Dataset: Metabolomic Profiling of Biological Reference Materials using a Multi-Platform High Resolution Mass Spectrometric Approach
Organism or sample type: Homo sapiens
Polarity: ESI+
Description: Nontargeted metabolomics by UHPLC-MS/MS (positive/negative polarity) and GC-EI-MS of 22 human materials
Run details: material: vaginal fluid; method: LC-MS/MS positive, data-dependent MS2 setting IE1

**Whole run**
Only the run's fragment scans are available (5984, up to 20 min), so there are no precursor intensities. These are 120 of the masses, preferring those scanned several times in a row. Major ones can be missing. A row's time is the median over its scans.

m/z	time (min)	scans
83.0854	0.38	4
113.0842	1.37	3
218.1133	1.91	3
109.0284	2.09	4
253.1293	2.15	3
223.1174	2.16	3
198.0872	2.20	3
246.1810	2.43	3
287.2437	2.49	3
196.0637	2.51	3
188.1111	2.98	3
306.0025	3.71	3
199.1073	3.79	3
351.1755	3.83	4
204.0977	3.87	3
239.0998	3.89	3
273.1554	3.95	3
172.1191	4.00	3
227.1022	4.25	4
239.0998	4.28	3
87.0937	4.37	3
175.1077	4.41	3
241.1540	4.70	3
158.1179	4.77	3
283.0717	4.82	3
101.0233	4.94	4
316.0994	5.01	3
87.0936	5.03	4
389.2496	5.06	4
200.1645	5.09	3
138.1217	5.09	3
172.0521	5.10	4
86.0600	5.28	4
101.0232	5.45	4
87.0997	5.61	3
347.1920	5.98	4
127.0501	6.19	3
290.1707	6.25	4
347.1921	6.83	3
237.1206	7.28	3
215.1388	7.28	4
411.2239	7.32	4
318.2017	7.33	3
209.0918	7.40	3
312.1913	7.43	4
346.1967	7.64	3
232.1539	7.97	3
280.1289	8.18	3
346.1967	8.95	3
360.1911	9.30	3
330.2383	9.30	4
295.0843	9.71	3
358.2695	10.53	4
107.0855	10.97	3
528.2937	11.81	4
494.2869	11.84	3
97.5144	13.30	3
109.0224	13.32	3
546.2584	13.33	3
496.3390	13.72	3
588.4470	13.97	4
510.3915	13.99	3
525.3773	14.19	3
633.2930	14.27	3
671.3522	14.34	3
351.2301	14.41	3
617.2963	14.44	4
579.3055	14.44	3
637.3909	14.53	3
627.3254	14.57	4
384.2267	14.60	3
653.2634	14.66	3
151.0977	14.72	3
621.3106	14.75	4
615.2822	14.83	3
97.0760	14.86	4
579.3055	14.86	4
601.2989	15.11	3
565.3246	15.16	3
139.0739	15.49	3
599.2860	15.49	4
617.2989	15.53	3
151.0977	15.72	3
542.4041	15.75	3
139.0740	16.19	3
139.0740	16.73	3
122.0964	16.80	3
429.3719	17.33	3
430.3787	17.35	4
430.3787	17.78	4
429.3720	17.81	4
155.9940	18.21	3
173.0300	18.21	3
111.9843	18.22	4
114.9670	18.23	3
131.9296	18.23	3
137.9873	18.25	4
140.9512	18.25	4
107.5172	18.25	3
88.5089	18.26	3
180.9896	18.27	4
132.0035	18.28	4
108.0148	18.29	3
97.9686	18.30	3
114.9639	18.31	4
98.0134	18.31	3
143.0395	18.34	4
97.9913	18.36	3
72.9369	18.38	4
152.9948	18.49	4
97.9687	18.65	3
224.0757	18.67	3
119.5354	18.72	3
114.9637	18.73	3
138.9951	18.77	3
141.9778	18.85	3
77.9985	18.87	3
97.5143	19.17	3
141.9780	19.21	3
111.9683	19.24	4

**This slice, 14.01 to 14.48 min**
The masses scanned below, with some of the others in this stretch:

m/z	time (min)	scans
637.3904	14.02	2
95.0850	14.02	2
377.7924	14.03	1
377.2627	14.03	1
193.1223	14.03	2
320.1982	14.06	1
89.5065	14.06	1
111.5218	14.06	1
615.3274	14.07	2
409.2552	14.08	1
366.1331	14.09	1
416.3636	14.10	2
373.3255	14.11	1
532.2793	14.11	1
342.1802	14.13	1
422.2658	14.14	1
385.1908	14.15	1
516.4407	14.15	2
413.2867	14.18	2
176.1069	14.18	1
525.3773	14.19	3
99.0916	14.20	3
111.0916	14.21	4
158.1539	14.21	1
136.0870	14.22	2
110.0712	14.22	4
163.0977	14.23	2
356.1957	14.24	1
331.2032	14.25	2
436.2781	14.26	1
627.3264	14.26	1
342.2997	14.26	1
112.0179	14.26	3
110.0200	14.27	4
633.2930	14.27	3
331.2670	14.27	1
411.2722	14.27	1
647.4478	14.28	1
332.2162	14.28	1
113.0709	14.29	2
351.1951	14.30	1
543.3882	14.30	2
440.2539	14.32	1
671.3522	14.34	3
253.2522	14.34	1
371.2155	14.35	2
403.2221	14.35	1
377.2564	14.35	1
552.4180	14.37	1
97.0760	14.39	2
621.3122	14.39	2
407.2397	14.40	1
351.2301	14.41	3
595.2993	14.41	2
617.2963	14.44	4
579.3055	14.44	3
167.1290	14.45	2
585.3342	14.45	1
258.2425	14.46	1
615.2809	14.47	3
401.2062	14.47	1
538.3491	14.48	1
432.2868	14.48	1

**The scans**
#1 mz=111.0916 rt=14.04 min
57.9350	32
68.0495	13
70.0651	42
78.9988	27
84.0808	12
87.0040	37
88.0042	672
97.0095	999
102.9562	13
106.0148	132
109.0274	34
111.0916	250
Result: Ion formula C6H11N2+; adduct and structure open. A better scan would help confirm this. Much of the strong signal is not assigned to this ion.

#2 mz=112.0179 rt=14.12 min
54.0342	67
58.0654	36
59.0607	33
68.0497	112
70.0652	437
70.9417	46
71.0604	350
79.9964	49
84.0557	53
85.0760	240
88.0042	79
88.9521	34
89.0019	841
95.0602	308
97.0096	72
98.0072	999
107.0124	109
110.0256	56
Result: No annotation.

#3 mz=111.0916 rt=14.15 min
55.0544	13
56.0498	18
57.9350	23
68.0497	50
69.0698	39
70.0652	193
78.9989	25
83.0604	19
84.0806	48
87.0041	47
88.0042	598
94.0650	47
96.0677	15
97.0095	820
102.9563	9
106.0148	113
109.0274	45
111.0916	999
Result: Ion formula C6H11N2+; adduct and structure open. A better scan would help confirm this. Much of the strong signal is not assigned to this ion.

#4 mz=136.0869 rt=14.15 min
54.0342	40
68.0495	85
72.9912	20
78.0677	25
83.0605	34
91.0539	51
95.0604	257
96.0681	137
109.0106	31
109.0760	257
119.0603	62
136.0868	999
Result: Ion formula C7H10N3+; adduct and structure open.
Peaks:
m/z 136.0868 precursor
m/z 119.0603 C7H7N2+ loss of NH3
m/z 109.0760 C6H9N2+ loss of HCN
m/z 95.0604 C5H7N2+ loss of C2H3N
m/z 83.0605 C4H7N2+ loss of C3H3N
m/z 68.0495 C4H6N+ loss of C3H4N2
m/z 54.0342 C3H4N+ loss of C4H6N2

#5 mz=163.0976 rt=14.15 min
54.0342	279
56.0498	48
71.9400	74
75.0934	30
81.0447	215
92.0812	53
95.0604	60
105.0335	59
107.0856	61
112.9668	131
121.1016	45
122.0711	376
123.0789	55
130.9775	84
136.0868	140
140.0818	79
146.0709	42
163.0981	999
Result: Ion formula C8H11N4+; adduct and structure open.
Peaks:
m/z 163.0981 precursor
m/z 146.0709 C8H8N3+ loss of NH3
m/z 136.0868 C7H10N3+ loss of HCN
m/z 123.0789 C6H9N3+•
m/z 122.0711 C6H8N3+ loss of C2H3N
m/z 95.0604 C5H7N2+ loss of C3H4N2
m/z 81.0447 C4H5N2+ loss of C4H6N2
m/z 56.0498 C3H6N+
m/z 54.0342 C3H4N+

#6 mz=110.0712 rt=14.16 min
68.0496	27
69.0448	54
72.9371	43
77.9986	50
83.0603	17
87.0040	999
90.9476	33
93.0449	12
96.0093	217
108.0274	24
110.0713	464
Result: Ion formula probably C5H8N3+. A better scan would help confirm this. Much of the strong signal is not assigned to this ion.

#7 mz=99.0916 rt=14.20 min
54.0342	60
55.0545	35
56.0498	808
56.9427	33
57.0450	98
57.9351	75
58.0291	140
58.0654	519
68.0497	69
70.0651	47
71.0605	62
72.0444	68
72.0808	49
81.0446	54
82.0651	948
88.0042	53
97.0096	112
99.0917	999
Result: Ion formula C5H11N2+; adduct and structure open.
Peaks:
m/z 99.0917 precursor
m/z 82.0651 C5H8N+ loss of NH3
m/z 72.0808 C4H10N+ loss of HCN
m/z 71.0605 C3H7N2+ loss of C2H4
m/z 70.0651 C4H8N+ loss of CH3N
m/z 68.0497 C4H6N+ loss of CH5N
m/z 58.0654 C3H8N+ loss of C2H3N
m/z 57.0450 C2H5N2+ loss of C3H6
m/z 56.0498 C3H6N+ loss of C2H5N
m/z 54.0342 C3H4N+ loss of C2H7N

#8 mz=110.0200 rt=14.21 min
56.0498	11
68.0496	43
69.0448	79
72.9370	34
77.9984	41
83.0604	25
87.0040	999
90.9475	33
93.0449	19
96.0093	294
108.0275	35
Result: Reads as inorganic or metal-containing ion. A better scan would help confirm this.

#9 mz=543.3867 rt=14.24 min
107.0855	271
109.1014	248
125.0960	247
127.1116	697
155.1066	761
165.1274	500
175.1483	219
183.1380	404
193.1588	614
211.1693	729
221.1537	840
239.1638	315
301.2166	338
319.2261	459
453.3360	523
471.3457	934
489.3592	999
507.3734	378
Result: Ion C30H55O8+, likely [M+H]+ of C30H54O8; structure open.
Peaks:
m/z 489.3592 C30H49O5+ loss of 3 H2O
m/z 471.3457 C30H47O4+
m/z 453.3360 C30H45O3+
m/z 239.1638 C14H23O3+
m/z 221.1537 C14H21O2+
m/z 211.1693 C13H23O2+
m/z 193.1588 C13H21O+
m/z 183.1380 C11H19O2+
m/z 175.1483 C13H19+
m/z 165.1274 C11H17O+
m/z 155.1066 C9H15O2+
m/z 127.1116 C8H15O+
m/z 125.0960 C8H13O+
m/z 109.1014 C8H13+
m/z 107.0855 C8H11+

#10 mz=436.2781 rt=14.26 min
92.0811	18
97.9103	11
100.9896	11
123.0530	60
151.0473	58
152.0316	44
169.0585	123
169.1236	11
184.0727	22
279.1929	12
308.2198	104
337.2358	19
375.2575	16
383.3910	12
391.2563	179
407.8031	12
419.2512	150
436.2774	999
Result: Ion C21H39N3NaO5+, likely [M+Na]+ of C21H39N3O5; structure open.
Peaks:
m/z 436.2774 precursor
m/z 419.2512 C21H36N2NaO5+ loss of NH3
m/z 391.2563 C20H36N2NaO4+ loss of CH3NO
m/z 308.2198 C16H31NNaO3+
m/z 279.1929 C15H28NaO3+
m/z 169.0585 C5H10N2NaO3+
m/z 152.0316 C5H7NNaO3+
m/z 151.0473 C5H8N2NaO2+
m/z 123.0530 C4H8N2NaO+

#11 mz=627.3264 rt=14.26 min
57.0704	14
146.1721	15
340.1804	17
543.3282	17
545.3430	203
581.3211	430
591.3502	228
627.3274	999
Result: Precursor loses HCl to 591.3502, CH2O2 to 581.3211.

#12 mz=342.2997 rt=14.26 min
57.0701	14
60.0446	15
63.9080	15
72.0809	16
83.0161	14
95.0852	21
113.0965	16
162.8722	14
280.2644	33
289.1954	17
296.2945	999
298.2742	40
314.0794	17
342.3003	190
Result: Ion C20H40NO3+, likely [M+H]+ of C20H39NO3; structure open. Class: Carboxylic acids and derivatives.
Structure candidates for C20H39NO3 [M+H]+, most likely first:
CCCCCCCCCCCCCCCN1CC(O)CC1C(=O)O (0.31)
2-acetamidooctadecanoic acid, CCCCCCCCCCCCCCCCC(NC(C)=O)C(=O)O (0.13)
other (0.56)
Peaks:
m/z 342.3003 precursor
m/z 296.2945 C19H38NO+ loss of CH2O2

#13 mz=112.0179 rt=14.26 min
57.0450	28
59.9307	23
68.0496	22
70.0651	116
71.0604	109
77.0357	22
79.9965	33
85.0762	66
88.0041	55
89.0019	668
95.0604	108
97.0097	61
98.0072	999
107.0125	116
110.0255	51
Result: No confident match or formula.

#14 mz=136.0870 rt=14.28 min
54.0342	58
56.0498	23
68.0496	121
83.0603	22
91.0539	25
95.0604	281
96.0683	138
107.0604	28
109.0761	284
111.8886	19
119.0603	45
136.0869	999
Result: Ion formula C7H10N3+; adduct and structure open.
Peaks:
m/z 136.0869 precursor
m/z 119.0603 C7H7N2+ loss of NH3
m/z 109.0761 C6H9N2+ loss of HCN
m/z 107.0604 C6H7N2+ loss of CH3N
m/z 95.0604 C5H7N2+ loss of C2H3N
m/z 83.0603 C4H7N2+ loss of C3H3N
m/z 68.0496 C4H6N+ loss of C3H4N2
m/z 56.0498 C3H6N+ loss of C4H4N2
m/z 54.0342 C3H4N+ loss of C4H6N2

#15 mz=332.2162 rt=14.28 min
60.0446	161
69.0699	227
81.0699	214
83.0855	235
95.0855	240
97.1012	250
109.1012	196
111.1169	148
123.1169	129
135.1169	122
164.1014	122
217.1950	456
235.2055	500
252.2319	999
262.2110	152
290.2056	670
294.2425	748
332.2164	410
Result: Precursor loses C2H2O to 290.2056. By mass alone: 135.1169 C10H15+, 123.1169 C9H15+, 111.1169 C8H15+, 109.1012 C8H13+, 97.1012 C7H13+, 95.0855 C7H11+, 83.0855 C6H11+, 81.0699 C6H9+, 69.0699 C5H9+, 60.0446 C2H6NO+.

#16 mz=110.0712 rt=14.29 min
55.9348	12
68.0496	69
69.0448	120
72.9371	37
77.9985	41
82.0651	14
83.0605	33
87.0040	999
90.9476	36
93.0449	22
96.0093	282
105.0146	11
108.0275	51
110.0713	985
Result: Ion C5H8N3+, likely [M+H]+ of C5H7N3; structure open. Much of the strong signal is not assigned to this ion.

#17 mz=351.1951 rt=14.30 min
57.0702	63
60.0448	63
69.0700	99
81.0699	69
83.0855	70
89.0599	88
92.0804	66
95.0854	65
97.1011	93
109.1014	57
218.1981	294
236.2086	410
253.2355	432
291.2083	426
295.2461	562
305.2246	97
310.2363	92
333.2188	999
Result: By mass alone: 109.1014 C8H13+, 97.1011 C7H13+, 95.0854 C7H11+, 89.0599 C4H9O2+, 83.0855 C6H11+, 81.0699 C6H9+, 69.0700 C5H9+, 60.0448 C2H6NO+, 57.0702 C4H9+.

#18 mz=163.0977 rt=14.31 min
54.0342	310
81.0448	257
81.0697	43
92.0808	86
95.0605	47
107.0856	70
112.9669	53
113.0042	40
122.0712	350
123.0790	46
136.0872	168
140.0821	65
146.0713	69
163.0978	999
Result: Ion formula C8H11N4+; adduct and structure open.
Peaks:
m/z 163.0978 precursor
m/z 146.0713 C8H8N3+ loss of NH3
m/z 136.0872 C7H10N3+ loss of HCN
m/z 123.0790 C6H9N3+•
m/z 122.0712 C6H8N3+ loss of C2H3N
m/z 95.0605 C5H7N2+ loss of C3H4N2
m/z 81.0697 C6H9+ loss of C2H2N4
m/z 81.0448 C4H5N2+ loss of C4H6N2
m/z 54.0342 C3H4N+

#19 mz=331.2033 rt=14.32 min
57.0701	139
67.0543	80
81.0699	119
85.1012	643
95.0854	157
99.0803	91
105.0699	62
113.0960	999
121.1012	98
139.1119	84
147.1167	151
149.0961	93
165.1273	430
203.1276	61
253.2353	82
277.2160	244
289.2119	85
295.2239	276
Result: By mass alone: 165.1273 C11H17O+, 149.0961 C10H13O+, 147.1167 C11H15+, 139.1119 C9H15O+, 121.1012 C9H13+, 113.0960 C7H13O+, 105.0699 C8H9+, 99.0803 C6H11O+, 95.0854 C7H11+, 85.1012 C6H13+, 81.0699 C6H9+, 67.0543 C5H7+, 57.0701 C4H9+.

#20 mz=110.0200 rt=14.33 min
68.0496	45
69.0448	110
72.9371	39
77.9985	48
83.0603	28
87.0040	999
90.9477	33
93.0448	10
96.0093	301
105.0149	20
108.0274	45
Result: Reads as inorganic or metal-containing ion. A better scan would help confirm this.

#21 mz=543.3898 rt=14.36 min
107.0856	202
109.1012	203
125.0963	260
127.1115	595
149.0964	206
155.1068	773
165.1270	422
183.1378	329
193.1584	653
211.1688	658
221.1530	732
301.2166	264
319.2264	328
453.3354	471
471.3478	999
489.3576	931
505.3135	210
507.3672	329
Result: Ion C30H55O8+, likely [M+H]+ of C30H54O8; structure open. Class: Prenol lipids.
Peaks:
m/z 507.3672 C30H51O6+ loss of 2 H2O
m/z 489.3576 C30H49O5+ loss of 3 H2O
m/z 471.3478 C30H47O4+
m/z 453.3354 C30H45O3+
m/z 221.1530 C14H21O2+
m/z 211.1688 C13H23O2+
m/z 193.1584 C13H21O+
m/z 183.1378 C11H19O2+
m/z 165.1270 C11H17O+
m/z 155.1068 C9H15O2+
m/z 149.0964 C10H13O+
m/z 127.1115 C8H15O+
m/z 125.0963 C8H13O+
m/z 109.1012 C8H13+
m/z 107.0856 C8H11+

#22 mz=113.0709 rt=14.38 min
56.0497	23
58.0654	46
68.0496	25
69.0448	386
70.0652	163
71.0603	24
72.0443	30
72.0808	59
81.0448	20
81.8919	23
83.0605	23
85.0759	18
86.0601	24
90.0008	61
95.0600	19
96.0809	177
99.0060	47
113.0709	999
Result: Ion C5H9N2O+, likely [M+H]+ of C5H8N2O; structure open.
Structure candidates for C5H8N2O [M+H]+, most likely first:
OCCn1ccnc1 (0.45)
other (0.55)
Peaks:
m/z 113.0709 precursor
m/z 95.0600 C5H7N2+ loss of H2O
m/z 86.0601 C4H8NO+ loss of HCN
m/z 85.0759 C4H9N2+ loss of CO
m/z 83.0605 C4H7N2+ loss of CH2O
m/z 81.0448 C4H5N2+ loss of CH4O
m/z 72.0443 C3H6NO+ loss of C2H3N
m/z 71.0603 C3H7N2+ loss of C2H2O
m/z 70.0652 C4H8N+ loss of HNCO
m/z 69.0448 C3H5N2+ loss of C2H4O
m/z 68.0496 C4H6N+ loss of CH3NO
m/z 58.0654 C3H8N+ loss of C2HNO
m/z 56.0497 C3H6N+ loss of C2H3NO

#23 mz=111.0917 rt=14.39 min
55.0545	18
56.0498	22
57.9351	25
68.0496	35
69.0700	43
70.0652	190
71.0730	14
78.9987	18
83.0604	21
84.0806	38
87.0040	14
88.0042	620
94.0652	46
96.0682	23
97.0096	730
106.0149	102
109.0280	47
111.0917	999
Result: Ion formula probably C6H11N2+. Much of the strong signal is not assigned to this ion.

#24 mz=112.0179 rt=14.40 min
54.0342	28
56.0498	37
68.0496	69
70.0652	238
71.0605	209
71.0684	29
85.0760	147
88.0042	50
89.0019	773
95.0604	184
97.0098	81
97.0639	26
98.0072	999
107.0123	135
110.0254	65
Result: Unassigned.

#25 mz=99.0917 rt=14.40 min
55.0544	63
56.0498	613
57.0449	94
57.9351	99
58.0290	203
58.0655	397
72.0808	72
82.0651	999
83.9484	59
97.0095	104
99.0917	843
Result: Ion formula C5H11N2+; adduct and structure open.
Peaks:
m/z 99.0917 precursor
m/z 82.0651 C5H8N+ loss of NH3
m/z 72.0808 C4H10N+ loss of HCN
m/z 58.0655 C3H8N+ loss of C2H3N
m/z 57.0449 C2H5N2+ loss of C3H6
m/z 56.0498 C3H6N+ loss of C2H5N
m/z 55.0544 C4H7+ loss of CH4N2

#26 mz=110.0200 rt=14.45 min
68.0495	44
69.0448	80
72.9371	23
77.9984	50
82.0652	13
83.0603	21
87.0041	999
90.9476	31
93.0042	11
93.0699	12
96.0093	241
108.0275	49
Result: Reads as inorganic or metal-containing ion. A better scan would help confirm this.

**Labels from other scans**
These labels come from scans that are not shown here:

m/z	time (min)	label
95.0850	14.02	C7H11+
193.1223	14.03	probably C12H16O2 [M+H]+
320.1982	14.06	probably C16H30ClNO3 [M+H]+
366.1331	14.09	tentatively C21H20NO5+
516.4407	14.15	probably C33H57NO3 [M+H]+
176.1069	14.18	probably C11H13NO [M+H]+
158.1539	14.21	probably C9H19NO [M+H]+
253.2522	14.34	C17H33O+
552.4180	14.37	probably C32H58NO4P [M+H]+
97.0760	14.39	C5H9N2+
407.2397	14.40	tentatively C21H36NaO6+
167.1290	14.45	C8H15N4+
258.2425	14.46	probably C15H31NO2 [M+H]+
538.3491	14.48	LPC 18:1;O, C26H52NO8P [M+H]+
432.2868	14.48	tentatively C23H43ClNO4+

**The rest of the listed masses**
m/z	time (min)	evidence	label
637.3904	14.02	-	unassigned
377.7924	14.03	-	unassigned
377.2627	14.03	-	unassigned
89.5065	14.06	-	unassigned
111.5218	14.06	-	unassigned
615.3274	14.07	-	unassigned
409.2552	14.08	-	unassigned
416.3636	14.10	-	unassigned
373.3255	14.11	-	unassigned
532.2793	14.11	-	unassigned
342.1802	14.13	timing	probably [M+Na]+ of the molecule that gives 320.1982 (C16H30ClNO3)
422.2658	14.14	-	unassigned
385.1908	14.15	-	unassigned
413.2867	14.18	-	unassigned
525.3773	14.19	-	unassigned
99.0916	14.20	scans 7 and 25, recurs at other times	C5H11N2+ (perhaps background, or a peak's tail)
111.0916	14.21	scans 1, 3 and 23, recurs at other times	probably C6H11N2+ (the spectrum may be mixed) (perhaps background, or a peak's tail)
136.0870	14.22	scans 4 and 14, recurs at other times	C7H10N3+ (perhaps background, or a peak's tail)
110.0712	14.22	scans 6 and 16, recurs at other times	probably C5H7N3 [M+H]+ (the spectrum may be mixed) (perhaps background, or a peak's tail)
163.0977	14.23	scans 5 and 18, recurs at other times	C8H11N4+ (perhaps background, or a peak's tail)
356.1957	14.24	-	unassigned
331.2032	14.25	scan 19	unassigned
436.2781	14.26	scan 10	probably C21H39N3O5 [M+Na]+
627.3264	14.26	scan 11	unassigned
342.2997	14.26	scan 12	probably C20H39NO3 [M+H]+
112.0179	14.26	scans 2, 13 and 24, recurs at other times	unassigned (perhaps background, or a peak's tail)
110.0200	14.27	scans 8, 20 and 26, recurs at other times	probably an inorganic or metal-containing ion (perhaps background, or a peak's tail)
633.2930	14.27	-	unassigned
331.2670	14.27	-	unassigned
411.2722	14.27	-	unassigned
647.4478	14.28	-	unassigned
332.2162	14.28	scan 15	unassigned
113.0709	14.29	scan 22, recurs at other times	probably C5H8N2O [M+H]+ (perhaps background, or a peak's tail)
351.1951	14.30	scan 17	unassigned
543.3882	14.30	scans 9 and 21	probably C30H54O8 [M+H]+
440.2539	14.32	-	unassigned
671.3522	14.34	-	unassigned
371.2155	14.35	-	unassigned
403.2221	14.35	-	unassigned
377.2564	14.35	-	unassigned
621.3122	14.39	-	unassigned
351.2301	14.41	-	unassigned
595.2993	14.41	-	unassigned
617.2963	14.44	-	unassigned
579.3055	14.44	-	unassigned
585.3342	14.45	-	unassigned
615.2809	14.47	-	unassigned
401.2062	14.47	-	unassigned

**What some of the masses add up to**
- At 14.06 min, 2 masses probably come from one molecule, C16H30ClNO3: 320.1982 [M+H]+ and 342.1802 [M+Na]+.